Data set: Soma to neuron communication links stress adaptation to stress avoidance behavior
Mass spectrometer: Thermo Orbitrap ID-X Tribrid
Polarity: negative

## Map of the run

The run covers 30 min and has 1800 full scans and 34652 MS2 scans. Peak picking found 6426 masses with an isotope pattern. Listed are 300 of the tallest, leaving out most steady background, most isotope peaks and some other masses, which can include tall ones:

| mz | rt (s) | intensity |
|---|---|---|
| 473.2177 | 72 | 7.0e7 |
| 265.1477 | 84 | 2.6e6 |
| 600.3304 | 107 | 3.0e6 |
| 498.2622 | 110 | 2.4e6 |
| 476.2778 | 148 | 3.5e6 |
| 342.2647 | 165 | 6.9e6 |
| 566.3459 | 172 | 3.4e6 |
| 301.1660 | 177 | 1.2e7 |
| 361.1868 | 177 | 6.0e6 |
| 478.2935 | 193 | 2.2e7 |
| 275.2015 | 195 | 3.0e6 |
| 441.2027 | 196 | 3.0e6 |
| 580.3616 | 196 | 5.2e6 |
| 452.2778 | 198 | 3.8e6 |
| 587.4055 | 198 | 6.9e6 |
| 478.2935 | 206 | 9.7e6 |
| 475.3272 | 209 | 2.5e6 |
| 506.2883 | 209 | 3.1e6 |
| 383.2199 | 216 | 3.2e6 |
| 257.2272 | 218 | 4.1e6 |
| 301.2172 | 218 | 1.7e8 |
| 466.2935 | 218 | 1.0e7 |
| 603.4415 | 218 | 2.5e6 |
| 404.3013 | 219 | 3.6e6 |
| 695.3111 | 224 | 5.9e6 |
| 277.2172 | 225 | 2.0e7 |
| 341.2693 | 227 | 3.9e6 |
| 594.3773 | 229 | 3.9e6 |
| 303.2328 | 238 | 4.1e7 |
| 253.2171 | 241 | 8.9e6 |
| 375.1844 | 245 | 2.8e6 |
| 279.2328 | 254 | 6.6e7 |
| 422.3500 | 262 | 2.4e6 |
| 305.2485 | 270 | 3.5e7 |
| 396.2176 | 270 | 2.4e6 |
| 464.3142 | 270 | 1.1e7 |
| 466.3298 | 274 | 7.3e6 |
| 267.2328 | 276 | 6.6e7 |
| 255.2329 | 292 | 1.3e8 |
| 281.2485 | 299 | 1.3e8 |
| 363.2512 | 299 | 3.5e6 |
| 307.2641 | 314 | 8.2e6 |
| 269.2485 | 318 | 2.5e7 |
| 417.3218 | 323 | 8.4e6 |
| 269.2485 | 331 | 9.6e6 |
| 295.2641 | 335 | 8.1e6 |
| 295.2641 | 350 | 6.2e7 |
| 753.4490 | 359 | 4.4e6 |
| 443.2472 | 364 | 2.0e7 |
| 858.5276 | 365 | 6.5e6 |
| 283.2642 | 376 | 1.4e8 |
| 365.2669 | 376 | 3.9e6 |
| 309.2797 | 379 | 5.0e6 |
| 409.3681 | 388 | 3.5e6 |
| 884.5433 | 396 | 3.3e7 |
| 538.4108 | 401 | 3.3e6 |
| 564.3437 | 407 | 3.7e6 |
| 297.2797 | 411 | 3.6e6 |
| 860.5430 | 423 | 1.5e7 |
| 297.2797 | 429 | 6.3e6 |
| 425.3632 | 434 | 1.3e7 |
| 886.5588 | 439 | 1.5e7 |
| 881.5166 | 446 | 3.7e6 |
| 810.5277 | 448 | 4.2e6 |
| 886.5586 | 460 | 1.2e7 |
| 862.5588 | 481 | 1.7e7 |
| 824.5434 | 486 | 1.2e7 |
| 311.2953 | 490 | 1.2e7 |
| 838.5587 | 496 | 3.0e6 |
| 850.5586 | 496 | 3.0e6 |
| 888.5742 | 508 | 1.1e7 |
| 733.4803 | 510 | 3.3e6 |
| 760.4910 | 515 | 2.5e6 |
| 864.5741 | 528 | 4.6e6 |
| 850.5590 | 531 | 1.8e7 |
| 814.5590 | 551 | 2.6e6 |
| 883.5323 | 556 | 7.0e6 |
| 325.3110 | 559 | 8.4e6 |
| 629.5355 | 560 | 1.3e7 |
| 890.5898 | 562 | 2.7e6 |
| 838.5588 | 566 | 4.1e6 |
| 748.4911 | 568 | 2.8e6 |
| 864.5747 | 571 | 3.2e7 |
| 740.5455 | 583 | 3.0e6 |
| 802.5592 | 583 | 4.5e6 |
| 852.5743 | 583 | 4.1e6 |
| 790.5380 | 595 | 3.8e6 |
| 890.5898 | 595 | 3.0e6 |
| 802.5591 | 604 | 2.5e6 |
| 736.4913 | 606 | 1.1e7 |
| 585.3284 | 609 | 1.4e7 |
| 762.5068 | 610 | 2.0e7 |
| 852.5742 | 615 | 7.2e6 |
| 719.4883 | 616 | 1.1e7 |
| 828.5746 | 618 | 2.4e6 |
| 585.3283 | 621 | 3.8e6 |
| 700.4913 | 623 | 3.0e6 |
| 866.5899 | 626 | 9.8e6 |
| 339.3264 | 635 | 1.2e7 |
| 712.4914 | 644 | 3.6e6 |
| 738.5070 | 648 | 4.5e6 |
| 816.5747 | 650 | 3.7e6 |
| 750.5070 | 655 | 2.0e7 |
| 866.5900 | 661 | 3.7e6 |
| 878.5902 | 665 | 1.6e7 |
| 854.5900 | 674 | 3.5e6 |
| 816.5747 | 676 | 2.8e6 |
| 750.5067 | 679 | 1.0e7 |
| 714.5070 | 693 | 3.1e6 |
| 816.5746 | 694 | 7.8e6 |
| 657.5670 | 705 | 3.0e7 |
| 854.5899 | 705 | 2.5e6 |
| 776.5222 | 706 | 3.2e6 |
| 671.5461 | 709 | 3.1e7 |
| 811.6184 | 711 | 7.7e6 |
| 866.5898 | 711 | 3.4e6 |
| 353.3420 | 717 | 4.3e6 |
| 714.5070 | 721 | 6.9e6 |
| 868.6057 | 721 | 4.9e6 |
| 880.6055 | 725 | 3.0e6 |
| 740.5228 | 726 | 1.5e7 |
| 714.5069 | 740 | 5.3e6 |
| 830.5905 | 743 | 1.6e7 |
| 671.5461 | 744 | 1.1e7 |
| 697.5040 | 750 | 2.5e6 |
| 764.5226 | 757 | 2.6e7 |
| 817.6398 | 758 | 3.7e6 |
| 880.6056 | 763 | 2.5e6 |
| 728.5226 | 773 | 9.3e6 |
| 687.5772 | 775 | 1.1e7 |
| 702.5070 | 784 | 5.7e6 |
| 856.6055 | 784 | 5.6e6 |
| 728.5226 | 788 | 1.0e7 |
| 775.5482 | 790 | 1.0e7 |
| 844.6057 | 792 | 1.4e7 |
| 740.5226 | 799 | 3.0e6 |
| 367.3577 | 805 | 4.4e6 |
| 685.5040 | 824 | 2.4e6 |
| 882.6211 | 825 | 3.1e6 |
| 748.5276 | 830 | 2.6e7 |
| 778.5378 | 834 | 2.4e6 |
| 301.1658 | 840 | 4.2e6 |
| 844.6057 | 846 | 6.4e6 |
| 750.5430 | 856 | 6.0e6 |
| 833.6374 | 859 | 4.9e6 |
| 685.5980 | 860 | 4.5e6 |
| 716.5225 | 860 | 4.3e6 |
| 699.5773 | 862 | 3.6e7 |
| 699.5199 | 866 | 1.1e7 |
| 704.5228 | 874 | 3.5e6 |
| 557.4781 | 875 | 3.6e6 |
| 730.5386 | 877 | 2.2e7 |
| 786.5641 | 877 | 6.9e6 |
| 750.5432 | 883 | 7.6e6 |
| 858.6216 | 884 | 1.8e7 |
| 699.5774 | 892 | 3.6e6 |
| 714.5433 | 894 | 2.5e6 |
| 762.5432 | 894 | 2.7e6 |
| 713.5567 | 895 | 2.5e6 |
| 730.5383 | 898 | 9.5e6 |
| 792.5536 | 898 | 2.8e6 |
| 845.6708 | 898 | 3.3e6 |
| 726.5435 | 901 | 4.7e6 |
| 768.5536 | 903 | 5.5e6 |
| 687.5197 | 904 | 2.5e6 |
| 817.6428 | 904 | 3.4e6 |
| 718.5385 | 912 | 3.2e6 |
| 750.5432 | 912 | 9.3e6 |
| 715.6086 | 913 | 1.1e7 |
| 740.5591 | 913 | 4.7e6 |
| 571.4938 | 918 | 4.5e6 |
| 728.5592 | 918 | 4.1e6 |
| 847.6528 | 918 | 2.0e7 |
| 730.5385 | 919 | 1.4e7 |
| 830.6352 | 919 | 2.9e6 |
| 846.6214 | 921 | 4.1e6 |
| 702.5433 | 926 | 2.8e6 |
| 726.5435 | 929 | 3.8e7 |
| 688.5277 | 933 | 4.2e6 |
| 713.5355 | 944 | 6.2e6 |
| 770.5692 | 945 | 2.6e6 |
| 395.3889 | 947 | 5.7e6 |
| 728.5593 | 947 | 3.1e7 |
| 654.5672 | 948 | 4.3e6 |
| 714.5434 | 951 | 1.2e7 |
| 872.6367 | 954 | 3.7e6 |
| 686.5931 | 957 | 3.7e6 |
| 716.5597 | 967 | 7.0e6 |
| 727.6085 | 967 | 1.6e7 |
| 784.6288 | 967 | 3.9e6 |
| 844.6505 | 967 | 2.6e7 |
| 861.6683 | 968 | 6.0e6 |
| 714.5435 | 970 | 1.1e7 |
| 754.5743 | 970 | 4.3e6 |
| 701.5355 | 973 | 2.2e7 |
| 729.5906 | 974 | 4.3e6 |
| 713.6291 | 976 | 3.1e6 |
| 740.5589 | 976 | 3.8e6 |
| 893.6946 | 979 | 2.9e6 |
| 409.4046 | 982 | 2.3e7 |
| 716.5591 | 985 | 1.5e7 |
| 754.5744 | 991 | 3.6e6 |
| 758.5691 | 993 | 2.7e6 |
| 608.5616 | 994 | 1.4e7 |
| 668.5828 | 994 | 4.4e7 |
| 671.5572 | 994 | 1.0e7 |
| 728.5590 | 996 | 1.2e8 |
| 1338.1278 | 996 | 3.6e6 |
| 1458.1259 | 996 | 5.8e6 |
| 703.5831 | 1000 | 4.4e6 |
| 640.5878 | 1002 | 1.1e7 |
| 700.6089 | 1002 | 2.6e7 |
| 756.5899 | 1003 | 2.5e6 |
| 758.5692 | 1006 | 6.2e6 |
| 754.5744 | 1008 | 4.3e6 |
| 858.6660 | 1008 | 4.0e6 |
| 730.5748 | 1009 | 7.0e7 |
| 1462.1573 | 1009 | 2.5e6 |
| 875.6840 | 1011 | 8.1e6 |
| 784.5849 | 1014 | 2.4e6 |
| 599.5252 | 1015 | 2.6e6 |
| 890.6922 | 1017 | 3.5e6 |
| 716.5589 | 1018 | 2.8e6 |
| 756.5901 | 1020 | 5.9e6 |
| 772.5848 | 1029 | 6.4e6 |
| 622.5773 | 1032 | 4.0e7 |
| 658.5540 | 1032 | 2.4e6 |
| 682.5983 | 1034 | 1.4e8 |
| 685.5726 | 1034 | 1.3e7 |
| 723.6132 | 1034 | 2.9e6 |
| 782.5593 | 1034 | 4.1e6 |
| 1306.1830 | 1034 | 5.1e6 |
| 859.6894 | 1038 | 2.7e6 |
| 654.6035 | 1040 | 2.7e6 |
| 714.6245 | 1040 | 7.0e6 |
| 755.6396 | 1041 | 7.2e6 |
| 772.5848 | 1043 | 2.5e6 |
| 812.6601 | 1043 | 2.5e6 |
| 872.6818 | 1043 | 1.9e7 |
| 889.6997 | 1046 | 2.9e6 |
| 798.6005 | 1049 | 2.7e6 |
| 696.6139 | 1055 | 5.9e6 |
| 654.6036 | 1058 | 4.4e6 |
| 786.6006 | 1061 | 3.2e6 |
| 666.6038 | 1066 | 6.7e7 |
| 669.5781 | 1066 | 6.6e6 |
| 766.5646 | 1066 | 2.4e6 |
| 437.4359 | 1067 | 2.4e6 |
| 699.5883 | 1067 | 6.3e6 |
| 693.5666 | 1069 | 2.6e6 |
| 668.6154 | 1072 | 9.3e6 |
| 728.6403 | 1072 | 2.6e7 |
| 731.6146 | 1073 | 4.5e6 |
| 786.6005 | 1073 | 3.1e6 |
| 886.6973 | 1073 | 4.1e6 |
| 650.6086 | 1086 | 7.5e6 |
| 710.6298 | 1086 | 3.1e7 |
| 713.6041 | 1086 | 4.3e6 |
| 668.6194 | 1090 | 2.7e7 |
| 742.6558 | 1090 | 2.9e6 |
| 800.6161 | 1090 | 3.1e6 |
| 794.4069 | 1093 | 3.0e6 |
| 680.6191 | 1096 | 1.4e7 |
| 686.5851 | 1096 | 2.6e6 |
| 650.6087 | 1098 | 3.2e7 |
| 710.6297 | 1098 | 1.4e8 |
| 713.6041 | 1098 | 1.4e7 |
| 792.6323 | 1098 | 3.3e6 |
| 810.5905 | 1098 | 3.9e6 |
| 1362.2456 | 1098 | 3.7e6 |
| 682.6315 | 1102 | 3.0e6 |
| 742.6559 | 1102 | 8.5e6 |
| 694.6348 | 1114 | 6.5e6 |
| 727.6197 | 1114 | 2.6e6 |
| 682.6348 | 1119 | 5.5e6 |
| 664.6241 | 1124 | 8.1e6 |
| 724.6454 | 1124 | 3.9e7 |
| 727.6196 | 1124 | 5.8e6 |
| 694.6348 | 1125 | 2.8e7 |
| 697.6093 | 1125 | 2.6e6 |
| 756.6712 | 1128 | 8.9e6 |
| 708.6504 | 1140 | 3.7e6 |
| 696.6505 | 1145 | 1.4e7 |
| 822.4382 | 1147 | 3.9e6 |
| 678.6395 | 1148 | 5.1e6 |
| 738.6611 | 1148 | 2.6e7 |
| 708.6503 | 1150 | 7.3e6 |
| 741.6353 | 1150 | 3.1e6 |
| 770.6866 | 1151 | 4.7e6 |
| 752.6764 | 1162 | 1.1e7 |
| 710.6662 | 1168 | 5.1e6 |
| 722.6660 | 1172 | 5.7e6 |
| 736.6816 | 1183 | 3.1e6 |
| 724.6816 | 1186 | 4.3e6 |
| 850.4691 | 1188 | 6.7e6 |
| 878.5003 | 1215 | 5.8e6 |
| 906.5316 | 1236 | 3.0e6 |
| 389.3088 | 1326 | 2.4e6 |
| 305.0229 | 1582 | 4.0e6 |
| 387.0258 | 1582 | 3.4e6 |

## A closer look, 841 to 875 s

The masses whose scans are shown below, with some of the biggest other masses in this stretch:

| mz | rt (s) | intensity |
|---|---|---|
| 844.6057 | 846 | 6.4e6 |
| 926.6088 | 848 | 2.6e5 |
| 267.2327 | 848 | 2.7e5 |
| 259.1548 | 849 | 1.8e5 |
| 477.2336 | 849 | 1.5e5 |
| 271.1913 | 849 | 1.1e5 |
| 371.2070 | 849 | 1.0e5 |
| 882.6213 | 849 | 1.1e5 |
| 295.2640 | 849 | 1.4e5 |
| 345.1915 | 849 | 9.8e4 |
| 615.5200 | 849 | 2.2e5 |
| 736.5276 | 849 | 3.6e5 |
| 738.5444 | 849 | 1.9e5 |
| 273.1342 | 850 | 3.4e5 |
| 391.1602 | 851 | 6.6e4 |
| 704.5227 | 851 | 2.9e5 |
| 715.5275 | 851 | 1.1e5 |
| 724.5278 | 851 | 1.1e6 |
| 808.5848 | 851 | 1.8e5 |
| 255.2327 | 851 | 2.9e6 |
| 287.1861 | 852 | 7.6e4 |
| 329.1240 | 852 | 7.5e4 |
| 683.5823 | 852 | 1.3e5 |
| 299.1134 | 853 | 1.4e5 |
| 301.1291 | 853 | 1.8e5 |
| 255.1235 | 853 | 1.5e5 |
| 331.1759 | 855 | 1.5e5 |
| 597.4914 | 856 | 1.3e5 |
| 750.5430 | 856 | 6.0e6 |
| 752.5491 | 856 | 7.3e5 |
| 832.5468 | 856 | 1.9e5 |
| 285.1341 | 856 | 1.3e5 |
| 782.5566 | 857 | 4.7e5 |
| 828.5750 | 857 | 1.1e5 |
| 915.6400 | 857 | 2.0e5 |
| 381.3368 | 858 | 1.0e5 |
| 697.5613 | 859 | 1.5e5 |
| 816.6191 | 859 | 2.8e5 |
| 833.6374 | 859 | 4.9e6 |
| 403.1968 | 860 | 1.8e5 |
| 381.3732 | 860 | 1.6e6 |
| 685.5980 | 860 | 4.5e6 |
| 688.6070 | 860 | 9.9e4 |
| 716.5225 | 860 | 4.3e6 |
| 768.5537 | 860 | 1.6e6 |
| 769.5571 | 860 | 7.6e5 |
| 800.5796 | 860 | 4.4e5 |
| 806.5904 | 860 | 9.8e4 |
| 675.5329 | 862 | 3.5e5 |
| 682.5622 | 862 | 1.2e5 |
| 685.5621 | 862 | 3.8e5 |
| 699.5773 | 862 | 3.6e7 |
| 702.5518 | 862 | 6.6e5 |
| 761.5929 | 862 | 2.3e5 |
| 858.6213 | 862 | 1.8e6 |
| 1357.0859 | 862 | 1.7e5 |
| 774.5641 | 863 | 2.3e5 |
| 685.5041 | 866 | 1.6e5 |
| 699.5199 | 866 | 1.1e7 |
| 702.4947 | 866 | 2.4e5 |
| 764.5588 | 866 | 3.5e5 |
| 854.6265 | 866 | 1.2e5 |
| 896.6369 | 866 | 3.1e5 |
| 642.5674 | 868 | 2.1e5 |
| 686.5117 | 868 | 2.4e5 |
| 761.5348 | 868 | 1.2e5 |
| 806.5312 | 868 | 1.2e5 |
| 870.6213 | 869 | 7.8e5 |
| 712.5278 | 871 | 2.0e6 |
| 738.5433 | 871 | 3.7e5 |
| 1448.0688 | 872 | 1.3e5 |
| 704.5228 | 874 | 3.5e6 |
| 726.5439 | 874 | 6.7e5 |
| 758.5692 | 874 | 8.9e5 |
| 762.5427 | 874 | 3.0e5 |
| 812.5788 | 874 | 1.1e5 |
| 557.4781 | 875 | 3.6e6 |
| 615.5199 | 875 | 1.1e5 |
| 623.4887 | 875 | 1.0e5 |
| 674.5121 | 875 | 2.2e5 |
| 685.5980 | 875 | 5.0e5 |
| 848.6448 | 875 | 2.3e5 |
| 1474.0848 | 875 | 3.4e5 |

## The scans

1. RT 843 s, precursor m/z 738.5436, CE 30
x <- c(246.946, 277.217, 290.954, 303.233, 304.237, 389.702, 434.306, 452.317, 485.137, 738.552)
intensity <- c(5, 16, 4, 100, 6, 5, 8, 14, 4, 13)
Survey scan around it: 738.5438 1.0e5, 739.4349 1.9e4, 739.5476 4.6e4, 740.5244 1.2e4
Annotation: C42H77NO7P-; most likely C42H78NO7P as [M-H]-. No structure assigned. Likely class: Glycerophospholipids.
Peak formulas, by exact mass: 738.552: C42H77NO7P- precursor; 303.233: C20H31O2-; 277.217: C18H29O2-

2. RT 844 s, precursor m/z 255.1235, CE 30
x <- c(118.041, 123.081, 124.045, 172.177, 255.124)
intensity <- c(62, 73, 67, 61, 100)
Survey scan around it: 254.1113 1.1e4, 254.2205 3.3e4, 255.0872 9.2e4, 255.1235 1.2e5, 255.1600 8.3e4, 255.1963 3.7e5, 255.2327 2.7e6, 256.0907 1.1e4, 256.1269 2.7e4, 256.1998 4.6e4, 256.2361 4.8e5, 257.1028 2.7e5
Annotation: Best ion formula, uncertain: C13H19O5-. A better scan would help confirm this. The spectrum may be mixed.

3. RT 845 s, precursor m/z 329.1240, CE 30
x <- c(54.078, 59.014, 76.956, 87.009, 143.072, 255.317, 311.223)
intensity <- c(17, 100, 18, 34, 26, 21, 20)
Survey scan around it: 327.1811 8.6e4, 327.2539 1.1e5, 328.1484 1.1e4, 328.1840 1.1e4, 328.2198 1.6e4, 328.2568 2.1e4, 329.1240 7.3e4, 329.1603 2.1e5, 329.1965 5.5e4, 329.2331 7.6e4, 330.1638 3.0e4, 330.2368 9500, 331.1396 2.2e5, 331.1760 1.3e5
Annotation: Composition C15H21O8-; not identified further. A better scan would help confirm this. The spectrum may be mixed.
Peak formulas, by exact mass: 143.072: C7H11O3- (loss of C8H10O5); 87.009: C3H3O3-; 59.014: C2H3O2-

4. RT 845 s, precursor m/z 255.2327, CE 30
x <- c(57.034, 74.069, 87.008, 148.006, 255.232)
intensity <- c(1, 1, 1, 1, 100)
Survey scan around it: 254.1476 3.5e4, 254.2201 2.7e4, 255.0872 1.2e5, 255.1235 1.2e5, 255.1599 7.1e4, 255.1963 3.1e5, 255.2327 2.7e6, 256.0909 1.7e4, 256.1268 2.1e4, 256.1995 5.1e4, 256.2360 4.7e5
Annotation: Best ion formula, uncertain: C16H31O2-. May be an in-source fragment.

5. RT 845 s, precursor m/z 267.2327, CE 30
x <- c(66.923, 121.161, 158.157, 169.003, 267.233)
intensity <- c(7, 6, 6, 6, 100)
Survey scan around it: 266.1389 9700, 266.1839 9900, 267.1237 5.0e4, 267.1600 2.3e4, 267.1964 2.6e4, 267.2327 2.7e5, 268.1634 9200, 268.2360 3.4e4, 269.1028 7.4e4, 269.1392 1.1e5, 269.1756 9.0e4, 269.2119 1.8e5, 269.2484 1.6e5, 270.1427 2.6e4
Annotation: Composition C17H31O2-; not identified further. May be an in-source fragment.

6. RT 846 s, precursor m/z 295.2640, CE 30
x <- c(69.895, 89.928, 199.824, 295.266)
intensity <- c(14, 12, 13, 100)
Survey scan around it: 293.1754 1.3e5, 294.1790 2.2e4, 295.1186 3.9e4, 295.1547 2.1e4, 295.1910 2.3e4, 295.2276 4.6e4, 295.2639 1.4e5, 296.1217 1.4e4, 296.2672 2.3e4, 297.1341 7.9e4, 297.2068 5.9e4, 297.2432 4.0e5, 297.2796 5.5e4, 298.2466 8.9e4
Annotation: Composition C19H35O2-; not identified further. May be an in-source fragment.

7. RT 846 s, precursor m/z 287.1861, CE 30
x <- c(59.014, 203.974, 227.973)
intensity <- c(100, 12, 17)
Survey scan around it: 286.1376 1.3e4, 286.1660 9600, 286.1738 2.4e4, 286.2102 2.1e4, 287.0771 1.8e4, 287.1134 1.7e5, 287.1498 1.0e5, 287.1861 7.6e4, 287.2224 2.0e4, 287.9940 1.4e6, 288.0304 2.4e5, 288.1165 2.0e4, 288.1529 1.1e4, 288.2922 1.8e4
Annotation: Best ion formula, uncertain: C15H27O5-. This ion alone may not settle the call. The spectrum may be mixed.
Peak formulas, by exact mass: 59.014: C2H3O2-

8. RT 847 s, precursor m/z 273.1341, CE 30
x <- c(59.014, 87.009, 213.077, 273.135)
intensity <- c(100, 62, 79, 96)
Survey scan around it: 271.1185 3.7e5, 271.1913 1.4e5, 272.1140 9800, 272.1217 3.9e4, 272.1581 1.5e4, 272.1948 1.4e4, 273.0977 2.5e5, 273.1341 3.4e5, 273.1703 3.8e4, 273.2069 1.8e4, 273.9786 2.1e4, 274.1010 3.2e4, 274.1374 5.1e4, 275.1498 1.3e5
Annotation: Composition C13H21O6-; not identified further.
Peak formulas, by exact mass: 273.135: C13H21O6- precursor; 213.077: C10H13O5- (loss of C3H8O); 87.009: C3H3O3- (loss of C10H18O3); 59.014: C2H3O2-

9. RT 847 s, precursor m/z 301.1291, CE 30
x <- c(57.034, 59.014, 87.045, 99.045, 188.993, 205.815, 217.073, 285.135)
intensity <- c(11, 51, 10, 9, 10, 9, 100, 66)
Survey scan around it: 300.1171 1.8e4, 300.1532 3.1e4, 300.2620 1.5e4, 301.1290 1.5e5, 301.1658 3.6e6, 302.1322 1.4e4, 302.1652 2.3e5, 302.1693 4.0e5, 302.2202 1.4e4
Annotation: Best ion formula, uncertain: C14H21O7-. A better scan would help confirm this. The spectrum may be mixed.
Peak formulas, by exact mass: 217.073: C9H13O6- (loss of C5H8O); 99.045: C5H7O2-; 87.045: C4H7O2-; 59.014: C2H3O2-; 57.034: C3H5O-

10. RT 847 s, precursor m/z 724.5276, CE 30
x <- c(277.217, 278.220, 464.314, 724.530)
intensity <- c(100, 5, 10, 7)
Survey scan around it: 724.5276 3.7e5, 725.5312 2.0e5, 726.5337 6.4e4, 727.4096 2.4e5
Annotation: [M-H]- of PE O-36:4, C41H76NO7P.
Peak formulas, by exact mass: 724.530: C41H75NO7P- precursor; 464.314: C23H47NO6P-; 277.217: C18H29O2-

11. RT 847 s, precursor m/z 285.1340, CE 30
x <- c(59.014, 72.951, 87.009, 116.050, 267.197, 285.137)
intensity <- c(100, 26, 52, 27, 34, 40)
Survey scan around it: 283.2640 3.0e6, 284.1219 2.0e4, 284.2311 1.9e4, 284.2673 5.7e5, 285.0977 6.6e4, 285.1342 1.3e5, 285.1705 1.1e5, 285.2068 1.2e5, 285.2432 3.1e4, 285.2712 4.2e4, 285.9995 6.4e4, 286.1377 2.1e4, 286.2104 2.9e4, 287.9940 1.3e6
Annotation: Composition C14H21O6-; not identified further.
Peak formulas, by exact mass: 285.137: C14H21O6- precursor; 87.009: C3H3O3- (loss of C11H18O3); 59.014: C2H3O2-

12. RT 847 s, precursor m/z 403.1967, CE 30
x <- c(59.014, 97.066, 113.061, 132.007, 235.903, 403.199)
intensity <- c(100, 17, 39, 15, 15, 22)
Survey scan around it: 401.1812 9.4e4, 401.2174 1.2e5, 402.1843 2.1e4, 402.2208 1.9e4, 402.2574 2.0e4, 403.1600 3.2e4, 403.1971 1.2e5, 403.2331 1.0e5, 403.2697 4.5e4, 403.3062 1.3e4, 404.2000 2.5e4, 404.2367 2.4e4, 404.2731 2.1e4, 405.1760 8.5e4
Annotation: Composition C19H31O9-; not identified further.
Peak formulas, by exact mass: 403.199: C19H31O9- precursor; 113.061: C6H9O2-; 97.066: C6H9O-; 59.014: C2H3O2-

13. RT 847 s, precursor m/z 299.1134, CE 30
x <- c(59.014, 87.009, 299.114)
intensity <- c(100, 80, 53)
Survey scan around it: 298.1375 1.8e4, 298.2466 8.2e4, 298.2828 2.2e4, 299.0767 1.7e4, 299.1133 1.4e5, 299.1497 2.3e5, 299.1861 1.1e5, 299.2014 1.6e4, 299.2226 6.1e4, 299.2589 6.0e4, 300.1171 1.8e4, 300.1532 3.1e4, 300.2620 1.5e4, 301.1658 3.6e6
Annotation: Composition C14H19O7-; not identified further. A better scan would help confirm this. The spectrum may be mixed.
Peak formulas, by exact mass: 299.114: C14H19O7- precursor; 87.009: C3H3O3-; 59.014: C2H3O2-

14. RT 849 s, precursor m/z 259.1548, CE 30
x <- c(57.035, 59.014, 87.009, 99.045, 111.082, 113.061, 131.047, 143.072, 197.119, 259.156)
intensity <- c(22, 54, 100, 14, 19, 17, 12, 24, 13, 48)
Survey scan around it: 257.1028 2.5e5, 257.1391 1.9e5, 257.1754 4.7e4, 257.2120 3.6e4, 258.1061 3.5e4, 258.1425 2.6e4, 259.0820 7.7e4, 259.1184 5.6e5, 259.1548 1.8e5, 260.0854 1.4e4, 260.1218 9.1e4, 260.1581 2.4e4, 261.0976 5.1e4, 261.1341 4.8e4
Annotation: Composition C13H23O5-; not identified further.
Peak formulas, by exact mass: 259.156: C13H23O5- precursor; 197.119: C11H17O3- (loss of C2H6O2); 143.072: C7H11O3- (loss of C6H12O2); 113.061: C6H9O2- (loss of C7H14O3); 111.082: C7H11O- (loss of C6H12O4); 99.045: C5H7O2- (loss of C8H16O3); 87.009: C3H3O3- (loss of C10H20O2); 59.014: C2H3O2-; 57.035: C3H5O-

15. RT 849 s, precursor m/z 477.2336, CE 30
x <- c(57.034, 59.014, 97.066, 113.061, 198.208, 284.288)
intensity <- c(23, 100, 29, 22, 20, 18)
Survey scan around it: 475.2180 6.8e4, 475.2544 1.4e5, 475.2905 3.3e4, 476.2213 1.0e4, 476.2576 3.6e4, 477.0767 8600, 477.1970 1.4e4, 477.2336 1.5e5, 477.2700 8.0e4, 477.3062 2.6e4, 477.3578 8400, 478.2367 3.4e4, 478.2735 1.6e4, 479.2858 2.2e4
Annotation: Best ion formula, uncertain: C22H37O11-.
Peak formulas, by exact mass: 113.061: C6H9O2-; 97.066: C6H9O-; 59.014: C2H3O2-; 57.034: C3H5O-

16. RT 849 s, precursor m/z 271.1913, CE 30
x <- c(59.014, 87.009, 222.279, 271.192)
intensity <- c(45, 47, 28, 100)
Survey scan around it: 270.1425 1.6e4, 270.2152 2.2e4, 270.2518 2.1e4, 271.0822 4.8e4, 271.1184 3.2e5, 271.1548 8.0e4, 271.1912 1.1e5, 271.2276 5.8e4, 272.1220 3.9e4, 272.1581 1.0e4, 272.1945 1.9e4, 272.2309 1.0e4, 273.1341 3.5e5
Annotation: Composition C15H27O4-; not identified further.
Peak formulas, by exact mass: 271.192: C15H27O4- precursor; 87.009: C3H3O3- (loss of C12H24O); 59.014: C2H3O2-

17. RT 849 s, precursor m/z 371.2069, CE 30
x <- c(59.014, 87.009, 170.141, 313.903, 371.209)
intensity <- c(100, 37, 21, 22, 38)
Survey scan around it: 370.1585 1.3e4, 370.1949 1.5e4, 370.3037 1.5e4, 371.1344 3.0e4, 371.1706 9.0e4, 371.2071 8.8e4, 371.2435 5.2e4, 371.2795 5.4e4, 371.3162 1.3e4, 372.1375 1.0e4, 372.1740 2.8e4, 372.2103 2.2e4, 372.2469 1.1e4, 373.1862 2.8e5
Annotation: Composition C19H31O7-; not identified further.
Peak formulas, by exact mass: 371.209: C19H31O7- precursor; 87.009: C3H3O3-; 59.014: C2H3O2-

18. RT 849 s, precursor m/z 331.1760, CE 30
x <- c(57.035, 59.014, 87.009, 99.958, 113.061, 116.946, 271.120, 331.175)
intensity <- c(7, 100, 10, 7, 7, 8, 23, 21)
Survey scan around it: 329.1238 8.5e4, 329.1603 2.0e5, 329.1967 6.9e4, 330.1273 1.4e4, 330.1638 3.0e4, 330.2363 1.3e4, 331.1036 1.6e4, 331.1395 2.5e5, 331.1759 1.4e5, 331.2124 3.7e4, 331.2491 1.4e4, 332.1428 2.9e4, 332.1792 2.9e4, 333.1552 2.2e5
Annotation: Composition C16H27O7-; not identified further.
Peak formulas, by exact mass: 331.175: C16H27O7- precursor; 113.061: C6H9O2-; 87.009: C3H3O3-; 59.014: C2H3O2-; 57.035: C3H5O-

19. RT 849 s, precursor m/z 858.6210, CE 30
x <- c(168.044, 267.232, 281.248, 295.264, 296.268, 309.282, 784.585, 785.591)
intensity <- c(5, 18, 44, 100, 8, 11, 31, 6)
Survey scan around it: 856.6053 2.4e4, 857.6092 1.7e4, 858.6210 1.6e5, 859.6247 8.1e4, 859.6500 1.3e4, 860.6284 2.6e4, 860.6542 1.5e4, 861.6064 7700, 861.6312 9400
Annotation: Lipid: PC 18:1_19:1 (C45H86NO8P, [M+CH3COO]-).
Peak formulas, by exact mass: 784.585: C44H83NO8P- (loss of C3H6O2); 295.264: C19H35O2-; 281.248: C18H33O2-; 267.232: C17H31O2-; 168.044: C4H11NO4P-

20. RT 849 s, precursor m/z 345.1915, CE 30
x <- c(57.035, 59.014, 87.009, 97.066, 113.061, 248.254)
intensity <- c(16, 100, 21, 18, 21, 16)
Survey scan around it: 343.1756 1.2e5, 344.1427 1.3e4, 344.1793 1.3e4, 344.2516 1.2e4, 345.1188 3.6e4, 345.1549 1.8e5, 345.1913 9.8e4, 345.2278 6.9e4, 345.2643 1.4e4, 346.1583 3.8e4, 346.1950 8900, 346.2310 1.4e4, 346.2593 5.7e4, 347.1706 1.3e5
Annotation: Composition C17H29O7-; not identified further.
Peak formulas, by exact mass: 113.061: C6H9O2-; 97.066: C6H9O-; 87.009: C3H3O3-; 59.014: C2H3O2-; 57.035: C3H5O-

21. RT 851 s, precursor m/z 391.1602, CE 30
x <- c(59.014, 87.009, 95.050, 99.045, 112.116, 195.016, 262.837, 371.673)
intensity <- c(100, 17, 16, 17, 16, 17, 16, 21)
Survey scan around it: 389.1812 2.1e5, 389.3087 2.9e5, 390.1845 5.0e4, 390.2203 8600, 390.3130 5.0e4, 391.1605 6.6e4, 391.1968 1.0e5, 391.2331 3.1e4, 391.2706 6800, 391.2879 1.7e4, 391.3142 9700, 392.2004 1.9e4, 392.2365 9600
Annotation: Best ion formula, uncertain: C17H27O10-. The spectrum may be mixed.
Peak formulas, by exact mass: 99.045: C5H7O2-; 95.050: C6H7O-; 87.009: C3H3O3-; 59.014: C2H3O2-

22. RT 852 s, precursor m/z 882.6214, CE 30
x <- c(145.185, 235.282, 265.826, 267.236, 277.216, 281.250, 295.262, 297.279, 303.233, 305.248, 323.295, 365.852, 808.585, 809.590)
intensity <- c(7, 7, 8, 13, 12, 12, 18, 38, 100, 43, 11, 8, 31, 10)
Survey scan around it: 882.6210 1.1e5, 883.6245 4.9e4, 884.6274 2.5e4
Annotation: The fragments point to phosphatidylcholine: PC 19:0_20:4, C47H86NO8P, [M+CH3COO]-. Chain lengths come from the fragments; sn-positions and double-bond positions are open.
Peak formulas, by exact mass: 808.585: C46H83NO8P- (loss of C3H6O2); 323.295: C21H39O2-; 305.248: C20H33O2-; 303.233: C20H31O2-; 297.279: C19H37O2-; 277.216: C18H29O2-

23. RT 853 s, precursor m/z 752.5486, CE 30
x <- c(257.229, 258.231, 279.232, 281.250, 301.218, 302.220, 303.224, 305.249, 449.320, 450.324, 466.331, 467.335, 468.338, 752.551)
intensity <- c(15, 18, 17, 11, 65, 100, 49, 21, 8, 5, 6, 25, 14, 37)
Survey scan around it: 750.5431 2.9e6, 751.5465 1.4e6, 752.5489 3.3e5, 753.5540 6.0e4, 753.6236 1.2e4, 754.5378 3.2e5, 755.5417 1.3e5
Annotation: Best ion formula, uncertain: C43H77NO7P-. The selected precursor is its M+2 isotope peak.

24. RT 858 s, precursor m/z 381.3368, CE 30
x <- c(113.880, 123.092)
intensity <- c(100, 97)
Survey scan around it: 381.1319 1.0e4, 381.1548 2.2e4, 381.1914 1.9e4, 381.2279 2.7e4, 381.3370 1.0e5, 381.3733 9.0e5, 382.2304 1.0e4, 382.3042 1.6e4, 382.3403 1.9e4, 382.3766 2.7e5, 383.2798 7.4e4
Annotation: Best ion formula, uncertain: C24H45O3-. A better scan would help confirm this. The spectrum may be mixed.

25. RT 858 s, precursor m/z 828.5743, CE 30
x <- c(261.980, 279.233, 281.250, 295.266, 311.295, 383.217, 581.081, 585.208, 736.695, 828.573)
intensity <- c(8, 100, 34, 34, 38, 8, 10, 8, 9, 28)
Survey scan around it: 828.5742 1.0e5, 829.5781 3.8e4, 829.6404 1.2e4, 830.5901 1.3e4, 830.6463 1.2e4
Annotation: A weak lead: PS 39:2, C45H84NO10P, [M-H]-. A better scan would help confirm this.
Peak formulas, by exact mass: 828.573: C45H83NO10P- precursor; 311.295: C20H39O2-; 279.233: C18H31O2-

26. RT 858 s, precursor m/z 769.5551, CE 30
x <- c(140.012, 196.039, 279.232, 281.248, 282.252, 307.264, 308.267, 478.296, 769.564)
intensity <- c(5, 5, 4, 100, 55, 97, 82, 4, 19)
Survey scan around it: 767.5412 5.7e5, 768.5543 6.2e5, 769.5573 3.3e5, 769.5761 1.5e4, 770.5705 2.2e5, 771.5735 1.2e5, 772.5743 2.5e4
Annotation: Likely the lipid PE 38:3 (C43H80NO8P, [M-H]-). The selected precursor is its M+1 isotope peak.

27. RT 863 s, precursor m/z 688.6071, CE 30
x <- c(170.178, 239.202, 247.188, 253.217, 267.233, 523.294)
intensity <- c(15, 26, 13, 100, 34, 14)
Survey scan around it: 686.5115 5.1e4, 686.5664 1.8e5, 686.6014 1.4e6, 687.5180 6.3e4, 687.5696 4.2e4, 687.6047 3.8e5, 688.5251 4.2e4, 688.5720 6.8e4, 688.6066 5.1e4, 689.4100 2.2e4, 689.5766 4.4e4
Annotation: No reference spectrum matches. Candidate ion formulas, none certain: C40H82NO7- 0.20. The spectrum may be mixed.

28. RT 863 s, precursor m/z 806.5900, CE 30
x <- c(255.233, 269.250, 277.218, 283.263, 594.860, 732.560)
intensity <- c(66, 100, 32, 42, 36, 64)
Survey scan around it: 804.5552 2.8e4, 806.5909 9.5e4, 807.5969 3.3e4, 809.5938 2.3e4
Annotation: Composition C43H85NO10P-; not identified further.

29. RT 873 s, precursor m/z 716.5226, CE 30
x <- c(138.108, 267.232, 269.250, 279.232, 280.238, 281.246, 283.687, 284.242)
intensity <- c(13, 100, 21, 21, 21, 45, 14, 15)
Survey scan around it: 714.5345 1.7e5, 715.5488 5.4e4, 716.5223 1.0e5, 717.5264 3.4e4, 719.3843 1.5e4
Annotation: A weak lead: PE 34:1, C39H76NO8P, [M-H]-.

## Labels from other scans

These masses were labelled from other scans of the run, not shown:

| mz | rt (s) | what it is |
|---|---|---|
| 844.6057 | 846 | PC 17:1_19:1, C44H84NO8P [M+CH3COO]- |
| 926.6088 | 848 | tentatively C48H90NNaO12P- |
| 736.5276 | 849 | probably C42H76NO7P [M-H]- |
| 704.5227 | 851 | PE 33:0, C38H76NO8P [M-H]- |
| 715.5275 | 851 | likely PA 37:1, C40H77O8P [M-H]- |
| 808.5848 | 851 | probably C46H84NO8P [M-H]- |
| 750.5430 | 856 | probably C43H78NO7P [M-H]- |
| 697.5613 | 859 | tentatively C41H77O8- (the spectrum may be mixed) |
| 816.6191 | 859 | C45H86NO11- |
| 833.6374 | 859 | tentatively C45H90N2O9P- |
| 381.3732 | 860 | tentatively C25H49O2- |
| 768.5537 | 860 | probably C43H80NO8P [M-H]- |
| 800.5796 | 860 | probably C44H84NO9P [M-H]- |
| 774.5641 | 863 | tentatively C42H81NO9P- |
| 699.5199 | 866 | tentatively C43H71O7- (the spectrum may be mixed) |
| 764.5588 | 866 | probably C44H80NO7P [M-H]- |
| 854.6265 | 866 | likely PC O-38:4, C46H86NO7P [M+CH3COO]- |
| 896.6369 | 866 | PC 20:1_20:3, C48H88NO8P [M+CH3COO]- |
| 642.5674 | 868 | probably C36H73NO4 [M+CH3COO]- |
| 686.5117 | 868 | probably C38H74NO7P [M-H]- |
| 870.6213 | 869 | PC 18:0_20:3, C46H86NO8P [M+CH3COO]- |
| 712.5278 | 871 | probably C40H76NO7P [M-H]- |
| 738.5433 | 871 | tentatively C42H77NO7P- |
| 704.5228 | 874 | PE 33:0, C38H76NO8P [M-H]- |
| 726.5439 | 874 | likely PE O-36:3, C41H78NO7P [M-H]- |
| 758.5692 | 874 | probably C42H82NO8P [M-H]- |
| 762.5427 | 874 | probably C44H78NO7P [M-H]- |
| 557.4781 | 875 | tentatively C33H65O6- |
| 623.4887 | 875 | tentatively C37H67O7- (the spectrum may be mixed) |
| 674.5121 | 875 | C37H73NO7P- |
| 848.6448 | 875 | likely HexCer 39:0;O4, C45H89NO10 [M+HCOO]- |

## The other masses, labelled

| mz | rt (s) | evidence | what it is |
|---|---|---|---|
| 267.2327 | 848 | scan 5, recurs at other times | probably C17H31O2- (perhaps background, or a peak's tail) |
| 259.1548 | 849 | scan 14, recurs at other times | C13H23O5- (perhaps background, or a peak's tail) |
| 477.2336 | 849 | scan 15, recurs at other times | tentatively C22H37O11- (perhaps background, or a peak's tail) |
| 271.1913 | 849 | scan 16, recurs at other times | C15H27O4- (perhaps background, or a peak's tail) |
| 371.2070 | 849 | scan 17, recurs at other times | C19H31O7- (perhaps background, or a peak's tail) |
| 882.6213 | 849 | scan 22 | PC 19:0_20:4, C47H86NO8P [M+CH3COO]- |
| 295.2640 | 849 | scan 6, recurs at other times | probably C19H35O2- (perhaps background, or a peak's tail) |
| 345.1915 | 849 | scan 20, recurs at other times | C17H29O7- (perhaps background, or a peak's tail) |
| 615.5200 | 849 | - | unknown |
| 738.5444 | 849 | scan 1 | probably C42H78NO7P [M-H]- |
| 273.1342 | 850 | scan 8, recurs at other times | C13H21O6- (perhaps background, or a peak's tail) |
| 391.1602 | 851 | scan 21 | tentatively C17H27O10- (the spectrum may be mixed) |
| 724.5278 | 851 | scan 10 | PE O-36:4, C41H76NO7P [M-H]- |
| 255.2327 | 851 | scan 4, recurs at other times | tentatively C16H31O2- (perhaps background, or a peak's tail) |
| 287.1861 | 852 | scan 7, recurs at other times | tentatively C15H27O5- (the spectrum may be mixed) (perhaps background, or a peak's tail) |
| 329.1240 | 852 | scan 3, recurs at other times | probably C15H21O8- (the spectrum may be mixed) (perhaps background, or a peak's tail) |
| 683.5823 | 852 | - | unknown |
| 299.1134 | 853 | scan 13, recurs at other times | probably C14H19O7- (the spectrum may be mixed) (perhaps background, or a peak's tail) |
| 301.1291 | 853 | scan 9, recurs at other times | tentatively C14H21O7- (the spectrum may be mixed) (perhaps background, or a peak's tail) |
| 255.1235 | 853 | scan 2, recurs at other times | tentatively C13H19O5- (the spectrum may be mixed) (perhaps background, or a peak's tail) |
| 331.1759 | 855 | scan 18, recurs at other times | C16H27O7- (perhaps background, or a peak's tail) |
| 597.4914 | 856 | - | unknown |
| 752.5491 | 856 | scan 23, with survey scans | probably an isotope peak of 750.5430 |
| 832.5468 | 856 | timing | probably [M-H+CH3COONa]- of the molecule that gives 750.5430 (C43H78NO7P) |
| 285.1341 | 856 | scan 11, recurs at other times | C14H21O6- (perhaps background, or a peak's tail) |
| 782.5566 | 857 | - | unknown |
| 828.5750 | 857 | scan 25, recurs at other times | tentatively PS 39:2, C45H84NO10P [M-H]- (perhaps background, or a peak's tail) |
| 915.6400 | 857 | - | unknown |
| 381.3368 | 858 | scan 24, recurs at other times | tentatively C24H45O3- (the spectrum may be mixed) (perhaps background, or a peak's tail) |
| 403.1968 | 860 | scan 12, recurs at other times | C19H31O9- (perhaps background, or a peak's tail) |
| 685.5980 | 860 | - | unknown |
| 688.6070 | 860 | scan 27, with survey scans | probably an isotope peak of 685.5980 |
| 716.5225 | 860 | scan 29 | tentatively PE 34:1, C39H76NO8P [M-H]- |
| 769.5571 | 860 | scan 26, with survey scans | probably an isotope peak of 768.5537 |
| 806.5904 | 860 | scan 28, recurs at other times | probably C43H85NO10P- (perhaps background, or a peak's tail) |
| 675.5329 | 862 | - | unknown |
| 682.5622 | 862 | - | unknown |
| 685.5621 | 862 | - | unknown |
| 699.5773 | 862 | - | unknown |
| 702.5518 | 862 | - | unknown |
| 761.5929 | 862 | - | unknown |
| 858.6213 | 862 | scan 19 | PC 18:1_19:1, C45H86NO8P [M+CH3COO]- |
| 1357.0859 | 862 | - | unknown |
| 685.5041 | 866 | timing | probably [M+HCOO]- of the molecule that gives 699.5199 (tentatively C41H68O5) |
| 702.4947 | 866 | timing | probably [M+NO3]- of the molecule that gives 699.5199 (tentatively C41H68O5) |
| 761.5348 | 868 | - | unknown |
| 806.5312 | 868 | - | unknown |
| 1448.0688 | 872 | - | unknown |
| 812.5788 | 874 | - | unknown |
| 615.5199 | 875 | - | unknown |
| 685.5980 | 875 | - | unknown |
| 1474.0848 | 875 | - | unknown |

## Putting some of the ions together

- At 856 s, 2 masses probably come from one molecule, C43H78NO7P: 750.5430 [M-H]- and 832.5468 [M-H+CH3COONa]-.
- At 866 s, 3 masses probably come from one molecule, C41H68O5: 699.5199 [M+CH3COO]-, 685.5041 [M+HCOO]- and 702.4947 [M+NO3]-.